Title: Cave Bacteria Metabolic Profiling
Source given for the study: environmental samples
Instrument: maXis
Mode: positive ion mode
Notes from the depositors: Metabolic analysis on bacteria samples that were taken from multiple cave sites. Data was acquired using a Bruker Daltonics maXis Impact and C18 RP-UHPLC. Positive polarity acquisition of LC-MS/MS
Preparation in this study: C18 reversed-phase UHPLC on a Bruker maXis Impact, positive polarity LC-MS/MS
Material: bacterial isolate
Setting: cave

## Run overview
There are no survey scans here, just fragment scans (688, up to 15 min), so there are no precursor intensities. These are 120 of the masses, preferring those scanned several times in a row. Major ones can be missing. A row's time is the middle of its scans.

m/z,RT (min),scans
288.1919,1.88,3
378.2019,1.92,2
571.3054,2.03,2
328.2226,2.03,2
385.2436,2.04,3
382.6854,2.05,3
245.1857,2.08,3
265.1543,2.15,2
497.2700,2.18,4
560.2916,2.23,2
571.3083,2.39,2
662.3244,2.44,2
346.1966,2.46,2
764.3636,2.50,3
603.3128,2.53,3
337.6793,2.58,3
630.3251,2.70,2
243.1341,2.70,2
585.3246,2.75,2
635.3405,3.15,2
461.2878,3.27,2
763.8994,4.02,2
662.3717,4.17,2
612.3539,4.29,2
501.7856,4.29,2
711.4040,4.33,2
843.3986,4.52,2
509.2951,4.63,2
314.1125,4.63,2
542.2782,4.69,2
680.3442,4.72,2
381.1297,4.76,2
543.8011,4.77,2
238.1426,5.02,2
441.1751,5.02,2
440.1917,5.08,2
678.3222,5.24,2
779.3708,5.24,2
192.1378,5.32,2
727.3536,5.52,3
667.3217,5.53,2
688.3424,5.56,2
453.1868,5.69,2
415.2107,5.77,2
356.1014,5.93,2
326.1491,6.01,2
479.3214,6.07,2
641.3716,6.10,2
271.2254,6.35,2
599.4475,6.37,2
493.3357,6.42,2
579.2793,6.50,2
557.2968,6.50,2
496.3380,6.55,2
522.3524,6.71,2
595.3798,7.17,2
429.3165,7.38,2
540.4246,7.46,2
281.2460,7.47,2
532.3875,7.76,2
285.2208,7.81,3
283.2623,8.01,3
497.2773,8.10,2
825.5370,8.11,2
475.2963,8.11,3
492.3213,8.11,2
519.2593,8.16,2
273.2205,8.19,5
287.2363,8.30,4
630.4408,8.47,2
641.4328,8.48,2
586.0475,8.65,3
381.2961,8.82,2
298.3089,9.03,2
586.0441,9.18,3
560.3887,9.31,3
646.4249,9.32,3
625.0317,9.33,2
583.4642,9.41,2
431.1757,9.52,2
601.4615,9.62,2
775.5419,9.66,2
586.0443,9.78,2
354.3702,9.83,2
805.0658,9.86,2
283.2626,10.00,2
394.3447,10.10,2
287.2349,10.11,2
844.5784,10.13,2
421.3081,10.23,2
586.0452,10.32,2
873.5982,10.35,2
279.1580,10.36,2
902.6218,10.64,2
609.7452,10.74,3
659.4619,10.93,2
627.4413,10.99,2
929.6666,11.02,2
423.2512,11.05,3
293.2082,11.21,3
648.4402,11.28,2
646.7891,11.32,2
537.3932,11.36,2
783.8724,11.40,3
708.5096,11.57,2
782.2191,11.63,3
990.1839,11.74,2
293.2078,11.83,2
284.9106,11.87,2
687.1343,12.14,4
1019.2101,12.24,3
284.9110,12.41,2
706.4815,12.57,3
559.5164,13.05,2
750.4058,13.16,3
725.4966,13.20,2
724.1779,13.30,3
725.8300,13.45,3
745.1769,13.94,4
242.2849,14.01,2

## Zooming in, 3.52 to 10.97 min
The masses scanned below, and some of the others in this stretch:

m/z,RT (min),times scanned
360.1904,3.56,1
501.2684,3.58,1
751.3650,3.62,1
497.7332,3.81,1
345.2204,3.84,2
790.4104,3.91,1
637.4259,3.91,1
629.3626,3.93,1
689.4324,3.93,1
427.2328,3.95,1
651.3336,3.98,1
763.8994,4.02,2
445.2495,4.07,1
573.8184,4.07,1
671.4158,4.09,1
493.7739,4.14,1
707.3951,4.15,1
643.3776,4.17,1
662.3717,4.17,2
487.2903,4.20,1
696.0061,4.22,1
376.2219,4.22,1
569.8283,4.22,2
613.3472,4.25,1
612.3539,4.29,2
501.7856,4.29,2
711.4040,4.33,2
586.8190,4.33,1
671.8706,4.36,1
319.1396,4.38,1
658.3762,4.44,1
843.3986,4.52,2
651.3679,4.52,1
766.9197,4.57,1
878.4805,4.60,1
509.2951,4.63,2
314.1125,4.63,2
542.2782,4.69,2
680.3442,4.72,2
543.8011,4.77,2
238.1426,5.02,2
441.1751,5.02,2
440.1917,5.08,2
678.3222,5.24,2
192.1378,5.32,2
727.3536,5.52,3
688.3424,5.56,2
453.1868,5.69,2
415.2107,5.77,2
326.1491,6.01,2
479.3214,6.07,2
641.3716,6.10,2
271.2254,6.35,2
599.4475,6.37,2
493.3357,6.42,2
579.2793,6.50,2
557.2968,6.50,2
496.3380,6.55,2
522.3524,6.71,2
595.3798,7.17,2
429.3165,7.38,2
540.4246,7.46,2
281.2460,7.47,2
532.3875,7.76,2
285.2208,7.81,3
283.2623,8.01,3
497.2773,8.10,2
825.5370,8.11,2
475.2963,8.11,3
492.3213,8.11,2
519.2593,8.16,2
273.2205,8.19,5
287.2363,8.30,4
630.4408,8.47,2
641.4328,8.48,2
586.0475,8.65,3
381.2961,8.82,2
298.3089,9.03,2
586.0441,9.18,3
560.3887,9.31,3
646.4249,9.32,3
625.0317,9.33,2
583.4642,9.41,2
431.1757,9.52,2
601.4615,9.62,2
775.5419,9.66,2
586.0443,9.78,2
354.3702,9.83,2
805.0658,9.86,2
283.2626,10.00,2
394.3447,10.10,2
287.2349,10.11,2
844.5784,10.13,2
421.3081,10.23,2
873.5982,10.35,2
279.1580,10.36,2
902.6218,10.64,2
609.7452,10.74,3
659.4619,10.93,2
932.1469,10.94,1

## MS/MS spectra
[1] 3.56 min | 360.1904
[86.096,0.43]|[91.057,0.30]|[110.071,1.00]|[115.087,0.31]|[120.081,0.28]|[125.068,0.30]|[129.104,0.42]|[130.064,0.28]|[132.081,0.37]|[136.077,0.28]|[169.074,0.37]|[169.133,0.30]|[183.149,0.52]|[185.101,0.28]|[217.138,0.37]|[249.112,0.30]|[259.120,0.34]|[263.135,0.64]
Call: By mass alone: 129.104 C6H13N2O+, 115.087 C5H11N2O+, 86.096 C5H12N+. No formula scored well. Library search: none.

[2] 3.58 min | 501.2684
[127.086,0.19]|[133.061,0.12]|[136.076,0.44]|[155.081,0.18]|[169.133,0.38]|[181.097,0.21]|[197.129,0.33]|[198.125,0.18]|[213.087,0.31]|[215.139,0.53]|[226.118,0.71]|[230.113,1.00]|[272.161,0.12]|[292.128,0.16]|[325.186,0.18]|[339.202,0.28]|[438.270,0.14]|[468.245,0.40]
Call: No formula scored well. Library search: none.

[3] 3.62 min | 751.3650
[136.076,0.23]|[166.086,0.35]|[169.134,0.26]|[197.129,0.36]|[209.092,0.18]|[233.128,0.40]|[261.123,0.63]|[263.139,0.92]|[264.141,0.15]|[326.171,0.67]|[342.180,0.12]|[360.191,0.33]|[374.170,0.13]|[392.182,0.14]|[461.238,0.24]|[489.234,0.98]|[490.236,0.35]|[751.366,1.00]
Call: Likely CC(C)C(NC(=O)C1CCCN1C(=O)C(N)Cc1ccc(O)cc1)C(=O)NC(CCC(=O)O)C(=O)N1CCCC1C(=O)NC(Cc1ccccc1)C(=O)O or a close isomer (C38H50N6O10, [M+H]+). Likely class: Carboxylic acids and derivatives.
Annotated peaks:
  751.366 = C38H51N6O10+ precursor
  263.139 = C14H19N2O3+
  261.123 = C14H17N2O3+
  233.128 = C13H17N2O2+
  209.092 = C10H13N2O3+
  197.129 = C10H17N2O2+
  169.134 = C9H17N2O+
  166.086 = C9H12NO2+
  136.076 = C8H10NO+

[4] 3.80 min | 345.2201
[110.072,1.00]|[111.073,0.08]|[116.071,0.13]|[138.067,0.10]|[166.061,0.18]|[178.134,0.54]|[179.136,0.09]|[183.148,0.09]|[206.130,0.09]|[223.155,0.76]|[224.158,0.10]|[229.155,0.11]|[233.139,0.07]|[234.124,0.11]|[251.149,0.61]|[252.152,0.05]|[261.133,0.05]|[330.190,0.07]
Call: Likely magnesium adduct ion: MgC13H34N2O5Na+.

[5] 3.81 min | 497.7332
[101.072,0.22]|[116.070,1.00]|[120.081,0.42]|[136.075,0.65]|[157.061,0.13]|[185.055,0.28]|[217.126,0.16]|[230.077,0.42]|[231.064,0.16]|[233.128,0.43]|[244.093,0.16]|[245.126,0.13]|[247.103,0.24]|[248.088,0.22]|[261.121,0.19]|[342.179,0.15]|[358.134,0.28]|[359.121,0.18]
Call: By mass alone: 116.070 C5H10NO2+, 101.072 C4H9N2O+. No formula scored well. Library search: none.

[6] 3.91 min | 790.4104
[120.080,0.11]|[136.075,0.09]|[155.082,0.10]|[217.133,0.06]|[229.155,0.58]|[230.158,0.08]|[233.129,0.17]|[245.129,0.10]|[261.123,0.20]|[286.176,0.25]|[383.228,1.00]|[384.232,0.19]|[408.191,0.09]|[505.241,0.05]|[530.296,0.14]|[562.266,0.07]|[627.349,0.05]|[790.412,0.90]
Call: Likely CCC(C)C(NC(=O)C1CCCN1C(=O)CNC(=O)C1CCCN1C(=O)C(Cc1ccccc1)NC(=O)C1CCCN1C(=O)C(N)Cc1ccc(O)cc1)C(=O)O or a close isomer (C41H55N7O9, [M+H]+).
Annotated peaks:
  790.412 = C41H56N7O9+ precursor
  261.123 = C14H17N2O3+
  245.129 = C14H17N2O2+
  233.129 = C13H17N2O2+
  229.155 = C11H21N2O3+
  217.133 = C13H17N2O+
  155.082 = C7H11N2O2+
  136.075 = C8H10NO+
  120.080 = C8H10N+

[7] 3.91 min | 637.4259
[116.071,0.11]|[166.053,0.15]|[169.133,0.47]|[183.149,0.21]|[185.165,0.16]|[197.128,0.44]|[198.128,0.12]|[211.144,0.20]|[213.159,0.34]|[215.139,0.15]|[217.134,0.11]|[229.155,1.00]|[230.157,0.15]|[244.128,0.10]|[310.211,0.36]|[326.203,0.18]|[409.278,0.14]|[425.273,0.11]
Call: C32H57N6O7+; most likely C32H56N6O7 as [M+H]+. No structure assigned.
Annotated peaks:
  326.203 = C11H28N5O6+
  244.128 = C10H18N3O4+
  229.155 = C11H21N2O3+
  217.134 = C13H17N2O+
  215.139 = C10H19N2O3+
  213.159 = C11H21N2O2+
  211.144 = C11H19N2O2+
  198.128 = C14H16N+
  197.128 = C10H17N2O2+
  185.165 = C10H21N2O+
  183.149 = C10H19N2O+
  169.133 = C9H17N2O+
  116.071 = C5H10NO2+

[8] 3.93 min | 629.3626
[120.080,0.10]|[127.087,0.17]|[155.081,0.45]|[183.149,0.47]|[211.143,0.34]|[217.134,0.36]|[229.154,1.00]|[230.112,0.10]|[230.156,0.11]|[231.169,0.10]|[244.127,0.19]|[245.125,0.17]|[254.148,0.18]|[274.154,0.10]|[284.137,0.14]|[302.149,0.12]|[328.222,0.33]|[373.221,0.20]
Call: Tentatively CCC(C)C(NC(=O)C1CCCN1C(=O)C(Cc1ccccc1)NC(=O)C1CCCN1C(=O)CN)C(=O)NC(C(=O)O)C(C)C or a related isomer (C32H48N6O7, [M+H]+). Likely class: Polypeptides.
Annotated peaks:
  245.125 = C9H17N4O4+
  231.169 = C11H23N2O3+
  229.154 = C11H21N2O3+
  217.134 = C13H17N2O+
  211.143 = C11H19N2O2+
  183.149 = C10H19N2O+
  155.081 = C7H11N2O2+
  127.087 = C6H11N2O+
  120.080 = C8H10N+
Candidates for C32H48N6O7 [M+H]+, with the chance of each:
  CCC(C)C(NC(=O)C1CCCN1C(=O)C(Cc1ccccc1)NC(=O)C1CCCN1C(=O)CN)C(=O)NC(C(=O)O)C(C)C, p=33%
  CC(C)CC(NC(=O)C1CCCN1C(=O)C(Cc1ccccc1)NC(=O)C1CCCN1C(=O)CN)C(=O)NC(C(=O)O)C(C)C (in silico), p=4%
  none of these, p=63%

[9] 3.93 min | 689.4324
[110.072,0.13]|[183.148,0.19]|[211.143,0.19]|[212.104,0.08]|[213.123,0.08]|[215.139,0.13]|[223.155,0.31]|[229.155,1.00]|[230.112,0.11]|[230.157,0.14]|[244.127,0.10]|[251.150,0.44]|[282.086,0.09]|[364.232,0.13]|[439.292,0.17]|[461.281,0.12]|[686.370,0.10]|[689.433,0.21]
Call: Tentatively CC(C)CC(N)C(=O)NC(Cc1cnc[nH]1)C(=O)NC(CC(C)C)C(=O)N1CCCC1C(=O)NC(CC(C)C)C(=O)N1CCCC1C(=O)O or a related isomer (C34H56N8O7, [M+H]+).
Annotated peaks:
  689.433 = C34H57N8O7+ precursor
  212.104 = C9H14N3O3+
  183.148 = C10H19N2O+
  110.072 = C5H8N3+

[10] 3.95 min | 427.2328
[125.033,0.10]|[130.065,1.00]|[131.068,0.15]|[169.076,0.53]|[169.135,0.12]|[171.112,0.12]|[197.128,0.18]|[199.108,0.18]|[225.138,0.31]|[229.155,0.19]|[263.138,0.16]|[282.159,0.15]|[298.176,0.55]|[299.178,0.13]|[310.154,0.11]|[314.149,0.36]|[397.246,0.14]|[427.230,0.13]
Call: Candidate ion formulas, none certain: C23H31N4O4+ 0.09. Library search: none.

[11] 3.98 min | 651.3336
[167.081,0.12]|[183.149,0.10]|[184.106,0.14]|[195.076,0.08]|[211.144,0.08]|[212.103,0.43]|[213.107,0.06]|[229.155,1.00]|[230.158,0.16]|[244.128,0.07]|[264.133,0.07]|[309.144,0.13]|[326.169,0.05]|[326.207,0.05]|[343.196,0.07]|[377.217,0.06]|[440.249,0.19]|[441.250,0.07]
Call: C30H47N6O10+; most likely C30H46N6O10 as [M+H]+. No structure assigned. This scan alone may not settle the call.
Annotated peaks:
  244.128 = C10H18N3O4+
  229.155 = C11H21N2O3+
  212.103 = C9H14N3O3+
  211.144 = C11H19N2O2+
  195.076 = C9H11N2O3+
  183.149 = C10H19N2O+
  167.081 = C8H11N2O2+

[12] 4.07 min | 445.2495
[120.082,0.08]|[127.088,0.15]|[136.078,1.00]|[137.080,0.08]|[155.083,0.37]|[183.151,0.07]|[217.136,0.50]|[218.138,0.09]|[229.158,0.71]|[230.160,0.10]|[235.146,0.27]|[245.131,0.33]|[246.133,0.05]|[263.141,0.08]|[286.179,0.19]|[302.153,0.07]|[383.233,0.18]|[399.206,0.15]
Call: Neutral losses: C2H6O to 399.206. By mass alone: 127.088 C6H11N2O+. No formula scored well. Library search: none.

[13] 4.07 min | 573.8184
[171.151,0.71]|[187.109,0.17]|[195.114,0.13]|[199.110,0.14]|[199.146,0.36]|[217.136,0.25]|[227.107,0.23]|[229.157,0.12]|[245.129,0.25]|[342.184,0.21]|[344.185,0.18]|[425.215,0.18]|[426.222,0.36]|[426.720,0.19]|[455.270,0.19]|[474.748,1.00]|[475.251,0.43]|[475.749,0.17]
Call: By mass alone: 171.151 C9H19N2O+. No formula scored well. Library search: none.

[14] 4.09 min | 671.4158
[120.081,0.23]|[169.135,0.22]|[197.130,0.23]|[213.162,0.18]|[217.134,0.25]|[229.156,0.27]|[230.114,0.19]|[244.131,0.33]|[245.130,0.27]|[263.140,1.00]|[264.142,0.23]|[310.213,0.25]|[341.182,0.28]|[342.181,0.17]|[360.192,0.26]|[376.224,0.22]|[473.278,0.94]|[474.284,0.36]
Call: Best ion formula, uncertain: C35H55N6O7+. This scan alone may not settle the call.
Annotated peaks:
  230.114 = C9H16N3O4+
  217.134 = C13H17N2O+
  197.130 = C10H17N2O2+
  169.135 = C9H17N2O+
  120.081 = C8H10N+
Candidates for C35H54N6O7 [M+H]+, with the chance of each:
  CC(C)CC(NC(=O)C(Cc1ccccc1)NC(=O)C1CCCN1C(=O)C1CCCN1C(=O)C(NC(=O)C(N)C(C)C)C(C)C)C(=O)O, p=26%
  none of these, p=74%

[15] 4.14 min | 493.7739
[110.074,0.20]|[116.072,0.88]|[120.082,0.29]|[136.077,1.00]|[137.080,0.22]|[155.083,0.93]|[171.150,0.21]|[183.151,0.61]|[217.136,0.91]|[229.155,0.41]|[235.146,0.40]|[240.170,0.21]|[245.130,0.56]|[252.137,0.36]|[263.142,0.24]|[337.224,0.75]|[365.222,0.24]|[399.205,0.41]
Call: By mass alone: 116.072 C5H10NO2+. No formula scored well. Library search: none.

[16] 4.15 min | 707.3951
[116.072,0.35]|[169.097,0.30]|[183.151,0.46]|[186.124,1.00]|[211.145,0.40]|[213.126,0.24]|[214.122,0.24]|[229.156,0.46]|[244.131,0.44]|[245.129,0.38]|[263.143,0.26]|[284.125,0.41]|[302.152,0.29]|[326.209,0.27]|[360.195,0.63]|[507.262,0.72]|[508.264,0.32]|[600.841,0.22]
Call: By mass alone: 116.072 C5H10NO2+. No formula scored well. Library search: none.

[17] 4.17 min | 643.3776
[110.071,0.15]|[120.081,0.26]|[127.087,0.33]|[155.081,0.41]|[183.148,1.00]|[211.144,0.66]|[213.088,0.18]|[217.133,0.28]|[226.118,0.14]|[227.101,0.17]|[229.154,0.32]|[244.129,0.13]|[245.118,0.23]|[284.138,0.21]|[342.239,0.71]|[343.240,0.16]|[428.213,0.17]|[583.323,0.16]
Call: Tentatively CCC(C)C(NC(=O)C1CCCN1C(=O)C(Cc1ccccc1)NC(=O)C1CCCN1C(=O)CN)C(=O)NC(CC(C)C)C(=O)O or a related isomer (C33H50N6O7, [M+H]+). Likely class: Polypeptides.
Annotated peaks:
  583.323 = C30H43N6O6+ loss of C3H8O
  244.129 = C10H18N3O4+
  229.154 = C11H21N2O3+
  226.118 = C10H16N3O3+
  217.133 = C13H17N2O+
  211.144 = C11H19N2O2+
  183.148 = C10H19N2O+
  155.081 = C7H11N2O2+
  127.087 = C6H11N2O+
  120.081 = C8H10N+
  110.071 = C5H8N3+
Candidates for C33H50N6O7 [M+H]+, with the chance of each:
  CCC(C)C(NC(=O)C1CCCN1C(=O)C(Cc1ccccc1)NC(=O)C1CCCN1C(=O)CN)C(=O)NC(CC(C)C)C(=O)O, p=10%
  CCC(C)C(NC(=O)C(NC(=O)C1CCCN1C(=O)C(Cc1ccccc1)NC(=O)C1CCCN1C(=O)CN)C(C)CC)C(=O)O, p=8%
  none of these, p=82%

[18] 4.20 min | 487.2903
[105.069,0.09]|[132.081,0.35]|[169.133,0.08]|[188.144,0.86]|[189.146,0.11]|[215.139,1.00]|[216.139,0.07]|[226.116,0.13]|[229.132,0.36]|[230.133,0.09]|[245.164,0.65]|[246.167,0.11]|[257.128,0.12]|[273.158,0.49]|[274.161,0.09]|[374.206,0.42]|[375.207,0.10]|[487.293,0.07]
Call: C26H39N4O5+; most likely C26H38N4O5 as [M+H]+. No structure assigned.
Annotated peaks:
  487.293 = C26H39N4O5+ precursor
  374.206 = C20H28N3O4+ loss of C6H11NO
  257.128 = C15H17N2O2+
  245.164 = C15H21N2O+
  215.139 = C10H19N2O3+
  188.144 = C13H18N+
  169.133 = C9H17N2O+
  132.081 = C9H10N+
  105.069 = C8H9+

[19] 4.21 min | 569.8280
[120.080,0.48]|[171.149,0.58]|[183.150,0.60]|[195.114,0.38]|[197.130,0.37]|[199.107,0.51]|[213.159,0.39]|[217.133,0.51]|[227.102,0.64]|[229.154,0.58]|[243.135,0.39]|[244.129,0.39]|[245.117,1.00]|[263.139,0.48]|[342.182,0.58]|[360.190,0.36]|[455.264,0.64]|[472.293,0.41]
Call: No formula scored well. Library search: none.

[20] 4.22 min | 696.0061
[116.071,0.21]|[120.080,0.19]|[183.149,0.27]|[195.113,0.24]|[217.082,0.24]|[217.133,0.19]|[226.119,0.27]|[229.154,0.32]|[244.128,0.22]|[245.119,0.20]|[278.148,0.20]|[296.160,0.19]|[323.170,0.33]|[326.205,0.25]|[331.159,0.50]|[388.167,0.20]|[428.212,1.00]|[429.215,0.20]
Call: By mass alone: 116.071 C5H10NO2+. No formula scored well. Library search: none.

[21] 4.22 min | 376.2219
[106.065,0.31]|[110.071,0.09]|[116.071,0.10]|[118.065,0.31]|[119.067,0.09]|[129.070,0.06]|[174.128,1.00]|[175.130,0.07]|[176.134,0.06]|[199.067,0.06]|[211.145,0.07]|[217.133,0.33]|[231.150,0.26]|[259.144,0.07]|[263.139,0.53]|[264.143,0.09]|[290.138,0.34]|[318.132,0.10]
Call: Best ion formula, uncertain: C20H30N3O4+. Likely class: Carboxylic acids and derivatives. This scan alone may not settle the call.
Annotated peaks:
  290.138 = C16H20NO4+ loss of C4H10N2
  263.139 = C14H19N2O3+ loss of C6H11NO
  259.144 = C15H19N2O2+ loss of C5H11NO2
  231.150 = C14H19N2O+ loss of C6H11NO3
  217.133 = C13H17N2O+ loss of C7H13NO3
  211.145 = C11H19N2O2+ loss of C9H11NO2
  174.128 = C12H16N+
  129.070 = C10H9+
  118.065 = C8H8N+
  116.071 = C5H10NO2+
  110.071 = C5H8N3+
  106.065 = C7H8N+

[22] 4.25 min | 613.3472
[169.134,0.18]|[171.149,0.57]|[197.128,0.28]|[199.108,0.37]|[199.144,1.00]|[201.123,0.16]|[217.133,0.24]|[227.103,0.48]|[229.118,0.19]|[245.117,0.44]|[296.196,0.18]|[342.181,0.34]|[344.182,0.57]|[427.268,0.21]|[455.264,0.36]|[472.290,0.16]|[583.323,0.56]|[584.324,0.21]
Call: No formula scored well. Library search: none.

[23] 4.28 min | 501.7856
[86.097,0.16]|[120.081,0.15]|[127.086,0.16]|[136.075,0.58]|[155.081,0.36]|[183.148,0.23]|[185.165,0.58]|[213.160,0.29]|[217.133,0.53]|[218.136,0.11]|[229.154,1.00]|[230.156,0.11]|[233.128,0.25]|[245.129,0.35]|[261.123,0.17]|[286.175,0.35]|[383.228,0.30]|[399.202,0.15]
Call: By mass alone: 86.097 C5H12N+. No formula scored well. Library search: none.

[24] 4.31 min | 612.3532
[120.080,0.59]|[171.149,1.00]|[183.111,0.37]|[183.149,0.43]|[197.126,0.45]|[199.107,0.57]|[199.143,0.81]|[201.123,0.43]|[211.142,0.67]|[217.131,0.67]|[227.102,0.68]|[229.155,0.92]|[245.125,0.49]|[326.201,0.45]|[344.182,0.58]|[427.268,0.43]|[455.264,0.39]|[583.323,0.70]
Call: No formula scored well. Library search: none.

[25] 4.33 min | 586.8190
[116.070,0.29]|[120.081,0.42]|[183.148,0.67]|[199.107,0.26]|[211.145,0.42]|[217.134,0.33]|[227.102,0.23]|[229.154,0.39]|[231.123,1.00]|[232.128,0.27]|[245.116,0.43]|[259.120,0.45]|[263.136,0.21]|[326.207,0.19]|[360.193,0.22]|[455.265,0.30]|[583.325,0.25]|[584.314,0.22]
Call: By mass alone: 116.070 C5H10NO2+. No formula scored well. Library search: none.

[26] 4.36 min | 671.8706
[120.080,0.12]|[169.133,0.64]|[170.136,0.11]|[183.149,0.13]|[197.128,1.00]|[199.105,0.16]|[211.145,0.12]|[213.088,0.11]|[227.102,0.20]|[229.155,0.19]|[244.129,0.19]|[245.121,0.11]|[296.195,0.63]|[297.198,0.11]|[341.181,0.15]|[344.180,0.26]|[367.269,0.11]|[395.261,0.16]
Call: No formula scored well. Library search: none.

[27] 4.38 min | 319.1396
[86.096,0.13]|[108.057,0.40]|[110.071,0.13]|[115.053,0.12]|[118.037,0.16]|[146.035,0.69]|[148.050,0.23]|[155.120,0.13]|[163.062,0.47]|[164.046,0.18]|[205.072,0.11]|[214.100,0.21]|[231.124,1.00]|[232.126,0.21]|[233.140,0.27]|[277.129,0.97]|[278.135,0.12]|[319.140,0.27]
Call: C15H19N4O4+; most likely C15H18N4O4 as [M+H]+. No structure assigned.
Annotated peaks:
  319.140 = C15H19N4O4+ precursor
  277.129 = C13H17N4O3+ loss of C2H2O
  233.140 = C12H17N4O+ loss of C3H2O3
  231.124 = C12H15N4O+ loss of C3H4O3
  205.072 = C9H9N4O2+ loss of C6H10O2
  164.046 = C7H6N3O2+ loss of C8H13NO2
  163.062 = C7H7N4O+ loss of C8H12O3
  148.050 = C7H6N3O+ loss of C8H13NO3
  146.035 = C7H4N3O+ loss of C8H15NO3
  115.053 = C9H7+
  110.071 = C5H8N3+
  108.057 = C5H6N3+
  86.096 = C5H12N+

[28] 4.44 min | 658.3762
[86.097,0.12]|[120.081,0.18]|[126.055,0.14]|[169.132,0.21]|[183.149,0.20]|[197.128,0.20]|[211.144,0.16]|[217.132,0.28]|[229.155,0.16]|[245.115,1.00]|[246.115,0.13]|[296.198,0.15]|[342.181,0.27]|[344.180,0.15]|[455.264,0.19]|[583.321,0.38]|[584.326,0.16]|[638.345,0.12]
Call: By mass alone: 86.097 C5H12N+. No formula scored well. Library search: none.

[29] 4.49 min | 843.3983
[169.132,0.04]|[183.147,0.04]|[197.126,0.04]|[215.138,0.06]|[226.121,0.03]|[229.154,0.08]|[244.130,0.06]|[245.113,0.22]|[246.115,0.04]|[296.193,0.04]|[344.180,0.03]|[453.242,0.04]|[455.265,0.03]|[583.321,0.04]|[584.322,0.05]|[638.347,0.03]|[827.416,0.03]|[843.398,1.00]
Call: C41H56N8NaO10+; most likely C41H56N8O10 as [M+Na]+. No structure assigned. This ion alone may not settle the call.
Annotated peaks:
  843.398 = C41H56N8NaO10+ precursor
  183.147 = C8H20N2NaO+

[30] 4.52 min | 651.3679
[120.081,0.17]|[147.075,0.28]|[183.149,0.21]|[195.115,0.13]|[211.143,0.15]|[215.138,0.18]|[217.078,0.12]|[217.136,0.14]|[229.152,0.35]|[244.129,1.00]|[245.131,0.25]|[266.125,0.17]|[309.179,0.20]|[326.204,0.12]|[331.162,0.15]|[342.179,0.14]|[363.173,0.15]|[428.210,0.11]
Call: C31H51N6O9+; most likely C31H50N6O9 as [M+H]+. No structure assigned. This scan alone may not settle the call.
Annotated peaks:
  363.173 = C15H27N2O8+
  326.204 = C11H28N5O6+
  244.129 = C10H18N3O4+
  217.136 = C13H17N2O+
  215.138 = C10H19N2O3+
  195.115 = C10H15N2O2+
  183.149 = C10H19N2O+
  120.081 = C8H10N+

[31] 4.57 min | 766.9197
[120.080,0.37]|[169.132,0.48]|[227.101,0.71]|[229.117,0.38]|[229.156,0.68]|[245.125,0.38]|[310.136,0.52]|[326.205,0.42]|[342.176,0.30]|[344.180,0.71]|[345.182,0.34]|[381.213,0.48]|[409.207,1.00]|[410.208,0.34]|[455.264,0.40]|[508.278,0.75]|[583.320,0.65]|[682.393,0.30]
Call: No formula scored well. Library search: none.

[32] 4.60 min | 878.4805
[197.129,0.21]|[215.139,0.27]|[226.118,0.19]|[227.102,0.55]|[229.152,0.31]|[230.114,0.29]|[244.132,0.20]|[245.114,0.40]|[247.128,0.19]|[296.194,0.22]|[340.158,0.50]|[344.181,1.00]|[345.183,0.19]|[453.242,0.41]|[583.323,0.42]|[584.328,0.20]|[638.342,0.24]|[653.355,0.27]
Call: No formula scored well. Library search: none.

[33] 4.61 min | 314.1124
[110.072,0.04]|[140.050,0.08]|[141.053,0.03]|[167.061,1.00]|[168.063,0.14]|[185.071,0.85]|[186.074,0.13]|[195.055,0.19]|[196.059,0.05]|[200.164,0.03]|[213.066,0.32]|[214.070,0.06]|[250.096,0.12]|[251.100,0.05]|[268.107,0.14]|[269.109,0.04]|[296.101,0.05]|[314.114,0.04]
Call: [M+H]+ of C16H15N3O4; best candidate, uncertain: CC(O)C(NC(=O)c1cc2c(cn1)[nH]c1ccccc12)C(=O)O.
Annotated peaks:
  314.114 = C16H16N3O4+ precursor
  296.101 = C16H14N3O3+ loss of H2O
  268.107 = C15H14N3O2+ loss of CH2O2
  250.096 = C15H12N3O+ loss of CH2O2 + H2O
  213.066 = C12H9N2O2+ loss of C4H7NO2
  195.055 = C12H7N2O+ loss of C4H9NO3
  185.071 = C11H9N2O+ loss of C5H7NO3
  167.061 = C11H7N2+ loss of C5H9NO4
  140.050 = C10H6N+ loss of C6H10N2O4
  110.072 = C5H8N3+
Candidates for C16H15N3O4 [M+H]+, with the chance of each:
  CC(O)C(NC(=O)c1cc2c(cn1)[nH]c1ccccc12)C(=O)O, p=61%
  CC(O)C(NC(=O)c1nccc2c1[nH]c1ccccc12)C(=O)O (in silico), p=4%
  none of these, p=35%

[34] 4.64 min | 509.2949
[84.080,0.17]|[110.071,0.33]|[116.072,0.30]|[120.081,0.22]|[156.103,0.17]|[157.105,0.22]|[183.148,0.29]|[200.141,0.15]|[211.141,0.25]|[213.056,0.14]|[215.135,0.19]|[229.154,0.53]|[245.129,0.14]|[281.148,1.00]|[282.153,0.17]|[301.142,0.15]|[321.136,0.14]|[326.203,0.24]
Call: C25H41N4O7+; most likely C25H40N4O7 as [M+H]+. No structure assigned. This scan alone may not settle the call.
Annotated peaks:
  321.136 = C17H21O6+ loss of C8H20N4O
  245.129 = C14H17N2O2+
  229.154 = C11H21N2O3+
  213.056 = C13H9O3+
  211.141 = C6H19N4O4+
  183.148 = C10H19N2O+
  156.103 = C8H14NO2+
  120.081 = C8H10N+
  116.072 = C5H10NO2+
  110.071 = C5H8N3+
  84.080 = C5H10N+

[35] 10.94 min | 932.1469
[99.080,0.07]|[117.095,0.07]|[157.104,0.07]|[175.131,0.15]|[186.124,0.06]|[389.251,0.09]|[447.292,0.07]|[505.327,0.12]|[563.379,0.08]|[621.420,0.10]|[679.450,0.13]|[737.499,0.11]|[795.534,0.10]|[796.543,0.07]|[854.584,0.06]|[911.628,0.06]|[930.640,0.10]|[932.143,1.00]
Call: No formula scored well. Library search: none.

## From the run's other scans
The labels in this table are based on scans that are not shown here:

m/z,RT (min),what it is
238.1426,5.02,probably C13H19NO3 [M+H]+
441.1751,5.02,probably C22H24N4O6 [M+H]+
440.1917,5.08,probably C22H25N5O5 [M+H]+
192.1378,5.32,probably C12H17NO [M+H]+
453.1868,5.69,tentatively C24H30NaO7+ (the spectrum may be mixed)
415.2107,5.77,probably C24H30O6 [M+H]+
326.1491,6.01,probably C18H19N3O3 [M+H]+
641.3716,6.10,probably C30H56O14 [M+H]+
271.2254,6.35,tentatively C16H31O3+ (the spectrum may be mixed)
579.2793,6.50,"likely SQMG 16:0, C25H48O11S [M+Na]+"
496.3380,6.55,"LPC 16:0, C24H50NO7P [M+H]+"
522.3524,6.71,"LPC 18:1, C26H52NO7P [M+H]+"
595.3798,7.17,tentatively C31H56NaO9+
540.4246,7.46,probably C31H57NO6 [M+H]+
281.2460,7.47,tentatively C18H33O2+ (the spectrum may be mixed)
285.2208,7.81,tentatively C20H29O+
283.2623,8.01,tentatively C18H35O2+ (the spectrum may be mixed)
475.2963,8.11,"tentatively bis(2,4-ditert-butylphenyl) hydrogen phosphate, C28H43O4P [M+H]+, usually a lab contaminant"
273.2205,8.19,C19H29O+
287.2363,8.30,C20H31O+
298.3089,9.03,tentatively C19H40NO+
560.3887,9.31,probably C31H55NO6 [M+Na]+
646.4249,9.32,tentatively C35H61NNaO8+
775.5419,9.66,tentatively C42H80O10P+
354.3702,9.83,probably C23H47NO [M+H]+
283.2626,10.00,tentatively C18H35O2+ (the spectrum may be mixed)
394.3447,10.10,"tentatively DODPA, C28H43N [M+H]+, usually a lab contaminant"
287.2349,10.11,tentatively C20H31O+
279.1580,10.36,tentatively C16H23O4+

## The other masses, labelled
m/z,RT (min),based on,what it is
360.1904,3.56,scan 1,not assigned
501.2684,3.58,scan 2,not assigned
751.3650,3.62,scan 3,"likely CC(C)C(NC(=O)C1CCCN1C(=O)C(N)Cc1ccc(O)cc1)C(=O)NC(CCC(=O)O)C(=O)N1CCCC1C(=O)NC(Cc1ccccc1)C(=O)O or an isomer, C38H50N6O10 [M+H]+"
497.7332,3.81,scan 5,not assigned
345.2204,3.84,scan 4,probably a magnesium adduct ion
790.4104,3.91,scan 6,"likely CCC(C)C(NC(=O)C1CCCN1C(=O)CNC(=O)C1CCCN1C(=O)C(Cc1ccccc1)NC(=O)C1CCCN1C(=O)C(N)Cc1ccc(O)cc1)C(=O)O or an isomer, C41H55N7O9 [M+H]+"
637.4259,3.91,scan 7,probably C32H56N6O7 [M+H]+
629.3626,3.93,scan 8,"tentatively CCC(C)C(NC(=O)C1CCCN1C(=O)C(Cc1ccccc1)NC(=O)C1CCCN1C(=O)CN)C(=O)NC(C(=O)O)C(C)C or an isomer, C32H48N6O7 [M+H]+"
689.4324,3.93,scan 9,"tentatively CC(C)CC(N)C(=O)NC(Cc1cnc[nH]1)C(=O)NC(CC(C)C)C(=O)N1CCCC1C(=O)NC(CC(C)C)C(=O)N1CCCC1C(=O)O or an isomer, C34H56N8O7 [M+H]+"
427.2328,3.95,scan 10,not assigned
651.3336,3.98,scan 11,probably C30H46N6O10 [M+H]+
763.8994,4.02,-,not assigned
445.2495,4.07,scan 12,not assigned
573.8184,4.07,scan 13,not assigned
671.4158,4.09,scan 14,tentatively C35H55N6O7+
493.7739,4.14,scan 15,not assigned
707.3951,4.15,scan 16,not assigned
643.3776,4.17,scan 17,"tentatively CCC(C)C(NC(=O)C1CCCN1C(=O)C(Cc1ccccc1)NC(=O)C1CCCN1C(=O)CN)C(=O)NC(CC(C)C)C(=O)O or an isomer, C33H50N6O7 [M+H]+"
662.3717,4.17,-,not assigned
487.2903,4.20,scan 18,probably C26H38N4O5 [M+H]+
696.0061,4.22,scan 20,not assigned
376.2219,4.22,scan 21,tentatively C20H30N3O4+
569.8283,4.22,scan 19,not assigned
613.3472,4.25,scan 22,not assigned
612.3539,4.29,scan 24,not assigned
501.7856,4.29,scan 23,not assigned
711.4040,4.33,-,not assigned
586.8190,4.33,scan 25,not assigned
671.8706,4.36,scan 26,not assigned
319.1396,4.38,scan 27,probably C15H18N4O4 [M+H]+
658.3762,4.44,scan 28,not assigned
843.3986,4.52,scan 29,probably C41H56N8O10 [M+Na]+
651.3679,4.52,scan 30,probably C31H50N6O9 [M+H]+
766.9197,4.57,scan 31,not assigned
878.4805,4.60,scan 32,not assigned
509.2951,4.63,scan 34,probably C25H40N4O7 [M+H]+
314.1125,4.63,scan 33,"tentatively CC(O)C(NC(=O)c1cc2c(cn1)[nH]c1ccccc12)C(=O)O, C16H15N3O4 [M+H]+"
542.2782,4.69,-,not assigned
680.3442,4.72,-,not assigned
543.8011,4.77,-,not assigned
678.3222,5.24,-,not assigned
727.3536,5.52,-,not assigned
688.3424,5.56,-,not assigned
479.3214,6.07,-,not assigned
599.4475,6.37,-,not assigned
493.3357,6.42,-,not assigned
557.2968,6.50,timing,probably [M+H]+ of the molecule that gives 579.2793 (likely SQMG 16:0)
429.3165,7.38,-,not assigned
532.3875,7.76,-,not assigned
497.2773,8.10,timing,"probably [M+Na]+ of the molecule that gives 475.2963 (C28H43O4P), usually a lab contaminant"
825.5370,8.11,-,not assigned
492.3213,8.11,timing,"probably [M+NH4]+ of the molecule that gives 475.2963 (C28H43O4P), usually a lab contaminant"
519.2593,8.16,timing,"probably [M+2Na-H]+ of the molecule that gives 475.2963 (C28H43O4P), usually a lab contaminant"
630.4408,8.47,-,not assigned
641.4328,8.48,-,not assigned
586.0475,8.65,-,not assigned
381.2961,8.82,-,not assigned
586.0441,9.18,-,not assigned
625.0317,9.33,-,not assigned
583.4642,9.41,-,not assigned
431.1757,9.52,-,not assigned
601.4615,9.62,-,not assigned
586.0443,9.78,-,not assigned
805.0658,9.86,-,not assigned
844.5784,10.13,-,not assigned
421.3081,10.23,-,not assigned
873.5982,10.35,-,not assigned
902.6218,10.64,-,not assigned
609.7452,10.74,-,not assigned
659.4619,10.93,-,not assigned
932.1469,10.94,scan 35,not assigned

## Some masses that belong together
- At 6.50 min, 2 masses probably come from one molecule, likely SQMG 16:0 (C25H48O11S): 579.2793 [M+Na]+ and 557.2968 [M+H]+.
- At 8.11 min, 4 masses probably come from one molecule, tentatively bis(2,4-ditert-butylphenyl) hydrogen phosphate (C28H43O4P), usually a lab contaminant: 475.2963 [M+H]+, 497.2773 [M+Na]+, 492.3213 [M+NH4]+ and 519.2593 [M+2Na-H]+.